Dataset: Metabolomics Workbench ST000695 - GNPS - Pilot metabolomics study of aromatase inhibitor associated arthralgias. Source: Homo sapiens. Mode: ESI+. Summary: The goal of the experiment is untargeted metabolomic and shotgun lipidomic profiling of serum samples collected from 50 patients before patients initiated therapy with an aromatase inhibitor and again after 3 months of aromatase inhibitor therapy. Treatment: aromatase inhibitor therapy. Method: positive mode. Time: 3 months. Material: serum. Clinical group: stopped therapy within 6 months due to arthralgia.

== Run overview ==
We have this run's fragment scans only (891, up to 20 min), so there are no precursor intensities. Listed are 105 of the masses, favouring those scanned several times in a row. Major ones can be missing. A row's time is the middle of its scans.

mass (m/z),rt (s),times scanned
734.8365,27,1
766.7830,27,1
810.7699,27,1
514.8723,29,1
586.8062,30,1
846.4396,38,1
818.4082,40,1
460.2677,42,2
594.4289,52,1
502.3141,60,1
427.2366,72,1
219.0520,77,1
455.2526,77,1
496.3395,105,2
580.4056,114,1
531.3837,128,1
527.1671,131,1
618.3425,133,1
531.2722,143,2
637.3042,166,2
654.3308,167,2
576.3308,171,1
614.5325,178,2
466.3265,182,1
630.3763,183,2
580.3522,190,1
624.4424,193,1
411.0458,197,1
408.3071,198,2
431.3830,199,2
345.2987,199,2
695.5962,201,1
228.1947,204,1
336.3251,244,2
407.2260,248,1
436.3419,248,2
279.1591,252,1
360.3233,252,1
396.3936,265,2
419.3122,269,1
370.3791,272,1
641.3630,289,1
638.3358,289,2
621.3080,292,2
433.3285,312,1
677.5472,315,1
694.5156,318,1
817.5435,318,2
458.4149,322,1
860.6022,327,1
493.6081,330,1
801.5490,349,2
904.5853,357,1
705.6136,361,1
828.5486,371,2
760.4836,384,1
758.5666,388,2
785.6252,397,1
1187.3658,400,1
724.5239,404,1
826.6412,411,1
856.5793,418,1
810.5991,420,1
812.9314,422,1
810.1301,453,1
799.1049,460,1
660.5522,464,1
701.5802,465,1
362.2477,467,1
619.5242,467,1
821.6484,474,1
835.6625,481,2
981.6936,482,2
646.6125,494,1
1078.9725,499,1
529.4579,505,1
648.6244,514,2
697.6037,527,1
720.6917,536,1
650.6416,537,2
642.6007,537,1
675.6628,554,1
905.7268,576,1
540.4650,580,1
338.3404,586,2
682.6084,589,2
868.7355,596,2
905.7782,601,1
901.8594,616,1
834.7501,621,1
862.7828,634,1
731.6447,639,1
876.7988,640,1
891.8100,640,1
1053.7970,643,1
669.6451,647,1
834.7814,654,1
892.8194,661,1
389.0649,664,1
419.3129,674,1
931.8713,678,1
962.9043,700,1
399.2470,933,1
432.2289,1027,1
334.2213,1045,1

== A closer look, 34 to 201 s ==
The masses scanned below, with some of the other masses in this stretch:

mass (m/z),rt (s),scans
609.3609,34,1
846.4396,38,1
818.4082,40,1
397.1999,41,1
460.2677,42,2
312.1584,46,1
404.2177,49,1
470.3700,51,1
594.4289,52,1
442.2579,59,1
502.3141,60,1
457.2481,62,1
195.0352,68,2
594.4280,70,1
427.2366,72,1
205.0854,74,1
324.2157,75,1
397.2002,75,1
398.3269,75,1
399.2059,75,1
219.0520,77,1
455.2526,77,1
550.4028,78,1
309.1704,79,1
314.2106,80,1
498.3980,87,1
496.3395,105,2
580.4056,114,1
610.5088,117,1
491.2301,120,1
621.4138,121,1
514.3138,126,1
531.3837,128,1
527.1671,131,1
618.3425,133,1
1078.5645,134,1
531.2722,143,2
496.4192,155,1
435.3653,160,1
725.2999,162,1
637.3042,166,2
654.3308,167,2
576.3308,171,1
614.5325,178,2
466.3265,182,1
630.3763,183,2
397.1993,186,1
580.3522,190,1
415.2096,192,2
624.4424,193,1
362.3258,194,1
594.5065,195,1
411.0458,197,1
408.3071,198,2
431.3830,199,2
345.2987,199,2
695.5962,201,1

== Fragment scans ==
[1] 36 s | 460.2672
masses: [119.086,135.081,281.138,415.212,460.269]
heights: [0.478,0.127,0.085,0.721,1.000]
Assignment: Best ion formula, uncertain: C26H38NO6+.
Annotated peaks: 119.086 C9H11+ | 135.081 C9H11O+ | 281.138 C15H21O5+ | 415.212 C24H31O6+ (loss of C2H7N) | 460.269 precursor

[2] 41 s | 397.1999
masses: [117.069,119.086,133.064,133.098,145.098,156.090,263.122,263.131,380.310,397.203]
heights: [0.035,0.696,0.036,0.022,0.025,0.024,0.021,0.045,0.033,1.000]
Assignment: Best ion formula, uncertain: C24H29O5+. This spectrum alone may not be enough to confirm it.
Annotated peaks: 117.069 C9H9+ | 119.086 C9H11+ | 133.064 C9H9O+ | 397.203 precursor

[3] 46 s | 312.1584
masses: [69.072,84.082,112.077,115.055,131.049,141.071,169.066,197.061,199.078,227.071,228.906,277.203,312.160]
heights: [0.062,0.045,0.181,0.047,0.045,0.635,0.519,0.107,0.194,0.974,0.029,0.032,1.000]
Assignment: Likely Piperettine, O=C(C=CC=CC=Cc1ccc2c(c1)OCO2)N1CCCCC1 (C19H21NO3, [M+H]+). Class: Benzodioxoles.
Annotated peaks: 84.082 C5H10N+ tetrahydropyridinium (piperidine type) | 112.077 C6H10NO+ (piece *C(=O)N1CCCCC1) | 115.055 C9H7+ | 131.049 C9H7O+ | 141.071 C11H9+ | 169.066 C12H9O+ | 197.061 C13H9O2+ | 227.071 C14H11O3+ (piece *C(=O)C=CC=CC=Cc1ccc2c(c1)OCO2) | 312.160 precursor
Candidates for C19H21NO3 [M+H]+, with the chance of each: Piperettine, O=C(C=CC=CC=Cc1ccc2c(c1)OCO2)N1CCCCC1: 71% | other: 29%

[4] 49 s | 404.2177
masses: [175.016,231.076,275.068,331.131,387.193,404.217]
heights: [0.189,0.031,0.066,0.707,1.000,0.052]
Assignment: Likely metal adduct ion.

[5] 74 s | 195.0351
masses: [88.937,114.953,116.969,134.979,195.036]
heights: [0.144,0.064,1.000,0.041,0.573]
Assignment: Likely inorganic or metal-containing ion.

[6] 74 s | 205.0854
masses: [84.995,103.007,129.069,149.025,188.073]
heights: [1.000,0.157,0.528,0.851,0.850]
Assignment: Best ion formula, uncertain: C12H13O3+.

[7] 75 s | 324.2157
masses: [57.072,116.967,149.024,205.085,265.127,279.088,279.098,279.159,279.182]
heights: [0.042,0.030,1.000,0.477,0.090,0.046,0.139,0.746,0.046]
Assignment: Ion formula C18H30NO4+; adduct and structure open. This scan alone may not settle the call.
Annotated peaks: 149.024 C8H5O3+ | 279.159 C16H23O4+ (loss of C2H7N)

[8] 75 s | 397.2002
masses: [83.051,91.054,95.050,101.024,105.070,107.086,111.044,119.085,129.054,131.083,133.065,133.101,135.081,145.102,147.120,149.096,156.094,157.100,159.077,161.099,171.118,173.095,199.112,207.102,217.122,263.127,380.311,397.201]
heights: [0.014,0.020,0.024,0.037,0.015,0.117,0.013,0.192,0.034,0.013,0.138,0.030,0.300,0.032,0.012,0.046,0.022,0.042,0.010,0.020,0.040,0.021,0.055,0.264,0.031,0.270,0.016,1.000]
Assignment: Best ion formula, uncertain: C24H29O5+.
Annotated peaks: 83.051 C5H7O+ | 91.054 C7H7+ | 95.050 C6H7O+ | 101.024 C4H5O3+ | 105.070 C8H9+ | 107.086 C8H11+ | 111.044 C6H7O2+ | 119.085 C9H11+ | 129.054 C6H9O3+ | 133.065 C9H9O+ | 133.101 C10H13+ | 135.081 C9H11O+ | 145.102 C11H13+ | 149.096 C10H13O+ | 171.118 C13H15+ | 199.112 C14H15O+ | 207.102 C12H15O3+ | 217.122 C14H17O2+ | 263.127 C15H19O4+ | 397.201 precursor
Candidates for C24H30O6 [M+H-H2O]+, with the chance of each: Dimethyldibenzylidene sorbitol, Cc1ccc(C2OC3COC(c4ccc(C)c(C)c4)OC3C(C(O)CO)O2)cc1C: 10% | Cc1cc(C)cc(C2OC3COC(c4cc(C)cc(C)c4)OC3C(C(O)CO)O2)c1: 3% | other: 87%

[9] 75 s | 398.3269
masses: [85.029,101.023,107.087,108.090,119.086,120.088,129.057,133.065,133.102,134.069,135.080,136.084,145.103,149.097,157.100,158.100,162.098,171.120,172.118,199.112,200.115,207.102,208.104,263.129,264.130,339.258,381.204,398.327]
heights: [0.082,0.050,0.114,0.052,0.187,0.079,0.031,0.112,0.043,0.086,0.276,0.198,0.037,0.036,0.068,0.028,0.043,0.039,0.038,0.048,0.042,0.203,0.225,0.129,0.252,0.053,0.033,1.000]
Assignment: Best ion formula, uncertain: C23H44NO4+.

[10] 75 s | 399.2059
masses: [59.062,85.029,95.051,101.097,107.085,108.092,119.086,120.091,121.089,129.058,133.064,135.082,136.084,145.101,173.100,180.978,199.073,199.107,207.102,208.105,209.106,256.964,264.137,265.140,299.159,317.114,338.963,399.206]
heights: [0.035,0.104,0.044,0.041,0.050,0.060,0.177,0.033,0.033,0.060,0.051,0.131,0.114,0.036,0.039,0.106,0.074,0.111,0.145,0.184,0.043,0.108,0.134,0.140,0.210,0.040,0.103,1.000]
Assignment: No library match. Formula: undetermined. Small ions: 119.086 C9H11+, 85.029 C4H5O2+, 59.062 C2H7N2+.

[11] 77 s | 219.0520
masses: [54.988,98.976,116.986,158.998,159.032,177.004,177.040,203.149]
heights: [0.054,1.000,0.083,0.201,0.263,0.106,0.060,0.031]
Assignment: Likely metal adduct ion.

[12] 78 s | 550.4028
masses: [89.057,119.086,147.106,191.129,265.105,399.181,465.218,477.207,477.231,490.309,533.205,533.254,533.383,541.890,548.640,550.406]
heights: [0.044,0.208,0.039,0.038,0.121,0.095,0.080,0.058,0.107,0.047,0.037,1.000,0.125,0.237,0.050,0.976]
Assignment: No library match. Formula: undetermined. Losses from the precursor: NH3 to 533.383. Small ions: 119.086 C9H11+.

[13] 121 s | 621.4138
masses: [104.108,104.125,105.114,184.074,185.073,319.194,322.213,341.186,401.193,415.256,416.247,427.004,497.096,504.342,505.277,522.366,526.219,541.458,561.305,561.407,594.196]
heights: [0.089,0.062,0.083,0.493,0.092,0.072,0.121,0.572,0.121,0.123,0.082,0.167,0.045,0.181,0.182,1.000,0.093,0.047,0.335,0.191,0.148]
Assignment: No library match. Formula: undetermined. Small ions: 105.114 C3H13N4+, 104.108 C5H14NO+.

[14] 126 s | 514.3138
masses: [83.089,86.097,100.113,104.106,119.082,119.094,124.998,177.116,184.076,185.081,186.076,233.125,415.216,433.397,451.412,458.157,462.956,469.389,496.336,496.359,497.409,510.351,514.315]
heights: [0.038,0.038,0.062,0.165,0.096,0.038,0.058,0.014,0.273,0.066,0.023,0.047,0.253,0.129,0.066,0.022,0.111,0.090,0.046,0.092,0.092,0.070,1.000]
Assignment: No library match. Formula: undetermined. Small ions: 104.106 C5H14NO+, 100.113 C6H14N+, 86.097 C5H12N+. Often a marker: 104.106 (choline); isomers are possible.

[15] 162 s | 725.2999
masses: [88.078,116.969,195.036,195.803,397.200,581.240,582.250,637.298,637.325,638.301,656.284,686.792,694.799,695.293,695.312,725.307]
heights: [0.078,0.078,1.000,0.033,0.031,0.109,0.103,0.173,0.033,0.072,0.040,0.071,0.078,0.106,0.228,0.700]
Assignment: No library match. Formula: undetermined. Losses from the precursor: CH2O to 695.293.

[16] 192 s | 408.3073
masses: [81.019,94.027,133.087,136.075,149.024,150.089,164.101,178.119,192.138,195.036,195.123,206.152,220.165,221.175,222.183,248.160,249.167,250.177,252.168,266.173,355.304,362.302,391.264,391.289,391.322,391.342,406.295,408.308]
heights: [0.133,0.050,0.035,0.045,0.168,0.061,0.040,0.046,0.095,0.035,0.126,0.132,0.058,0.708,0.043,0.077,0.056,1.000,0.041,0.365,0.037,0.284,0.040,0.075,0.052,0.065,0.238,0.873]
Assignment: Ion formula C24H42NO4+; adduct and structure open. This scan alone may not settle the call.

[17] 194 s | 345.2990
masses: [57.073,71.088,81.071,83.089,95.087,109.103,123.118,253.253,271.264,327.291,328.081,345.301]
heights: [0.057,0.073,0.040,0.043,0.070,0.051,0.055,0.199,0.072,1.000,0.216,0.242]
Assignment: Tentatively the lipid MG 17:0 (C20H40O4, [M+H]+).
Annotated peaks: 81.071 C6H9+ | 95.087 C7H11+ | 123.118 C9H15+ | 253.253 C17H33O+ (loss of C3H8O3) | 271.264 C17H35O2+ (loss of C3H6O2) | 327.291 C20H39O3+ (loss of H2O) | 345.301 precursor

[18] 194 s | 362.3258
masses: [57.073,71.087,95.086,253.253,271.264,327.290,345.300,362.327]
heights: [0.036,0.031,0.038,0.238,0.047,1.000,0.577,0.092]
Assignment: Elutes with scan 17, and the two masses fit one molecule, C20H40O4, as [M+H]+ there and [M+NH4]+ here. Probably MG 17:0, C20H40O4, as [M+NH4]+.
Annotated peaks: 253.253 C17H33O+ | 271.264 C17H35O2+ (loss of C3H9NO2) | 327.290 C20H39O3+ (loss of H2O + NH3) | 345.300 C20H41O4+ (loss of NH3) | 362.327 precursor

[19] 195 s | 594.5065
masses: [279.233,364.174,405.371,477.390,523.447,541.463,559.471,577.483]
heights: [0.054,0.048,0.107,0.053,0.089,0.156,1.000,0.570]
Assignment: Ion C36H68NO5+, likely [M+NH4]+ of C36H64O5; structure open.
Annotated peaks: 279.233 C18H31O2+ | 405.371 C27H49O2+ | 541.463 C36H61O3+ (loss of 2 H2O + NH3) | 559.471 C36H63O4+ (loss of H2O + NH3) | 577.483 C36H65O5+ (loss of NH3)

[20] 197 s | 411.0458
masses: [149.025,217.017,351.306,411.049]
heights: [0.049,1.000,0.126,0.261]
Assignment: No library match. Tentative formulas, best first: C16H15N2O9S+ 0.15.

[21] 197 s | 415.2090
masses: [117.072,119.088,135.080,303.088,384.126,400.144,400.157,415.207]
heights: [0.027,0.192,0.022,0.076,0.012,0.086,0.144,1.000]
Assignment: Best ion formula, uncertain: C22H32NaO6+. This scan alone may not settle the call.

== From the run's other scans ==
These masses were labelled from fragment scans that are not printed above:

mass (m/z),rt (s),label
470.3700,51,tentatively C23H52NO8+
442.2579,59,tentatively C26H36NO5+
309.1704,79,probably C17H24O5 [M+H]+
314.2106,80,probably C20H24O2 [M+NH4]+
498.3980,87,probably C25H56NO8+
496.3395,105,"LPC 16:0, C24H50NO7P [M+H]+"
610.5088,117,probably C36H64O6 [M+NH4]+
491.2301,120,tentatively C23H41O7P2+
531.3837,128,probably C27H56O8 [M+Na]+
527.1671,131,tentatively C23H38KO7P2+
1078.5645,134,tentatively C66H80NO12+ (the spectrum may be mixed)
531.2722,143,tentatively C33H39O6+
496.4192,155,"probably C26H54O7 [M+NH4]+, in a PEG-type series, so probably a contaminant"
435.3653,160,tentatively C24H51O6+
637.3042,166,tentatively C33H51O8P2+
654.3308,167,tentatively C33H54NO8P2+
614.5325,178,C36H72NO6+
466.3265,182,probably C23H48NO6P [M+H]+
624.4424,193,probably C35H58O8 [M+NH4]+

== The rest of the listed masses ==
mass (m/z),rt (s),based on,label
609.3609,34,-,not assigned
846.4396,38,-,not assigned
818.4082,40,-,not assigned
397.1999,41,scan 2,tentatively C24H29O5+
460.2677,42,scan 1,tentatively C26H38NO6+
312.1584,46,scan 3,"likely Piperettine, C19H21NO3 [M+H]+"
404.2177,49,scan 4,probably a metal adduct ion
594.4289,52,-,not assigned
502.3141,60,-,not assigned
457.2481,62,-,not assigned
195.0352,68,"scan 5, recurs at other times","probably an inorganic or metal-containing ion (perhaps background, or a peak's tail)"
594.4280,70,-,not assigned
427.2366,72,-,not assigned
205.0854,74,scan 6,tentatively C12H13O3+
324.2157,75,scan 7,probably C18H30NO4+
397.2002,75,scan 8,tentatively C24H29O5+
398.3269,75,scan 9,tentatively C23H44NO4+
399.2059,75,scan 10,not assigned
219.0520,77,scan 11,probably a metal adduct ion
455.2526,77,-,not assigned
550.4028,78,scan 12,not assigned
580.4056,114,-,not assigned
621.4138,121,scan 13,not assigned
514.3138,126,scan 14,not assigned
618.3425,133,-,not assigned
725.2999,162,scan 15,not assigned
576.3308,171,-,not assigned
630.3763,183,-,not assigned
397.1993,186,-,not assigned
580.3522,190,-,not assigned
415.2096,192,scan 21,tentatively C22H32NaO6+
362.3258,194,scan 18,"likely MG 17:0, C20H40O4 [M+NH4]+"
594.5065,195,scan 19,probably C36H64O5 [M+NH4]+
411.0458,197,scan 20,not assigned
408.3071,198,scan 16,probably C24H42NO4+
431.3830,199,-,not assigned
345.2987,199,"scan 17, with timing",probably [M+H]+ of the molecule that gives 362.3258 (likely MG 17:0)
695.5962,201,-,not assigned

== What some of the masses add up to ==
- At 194 s, 2 masses probably come from one molecule, likely MG 17:0 (C20H40O4): 362.3258 [M+NH4]+ and 345.2987 [M+H]+.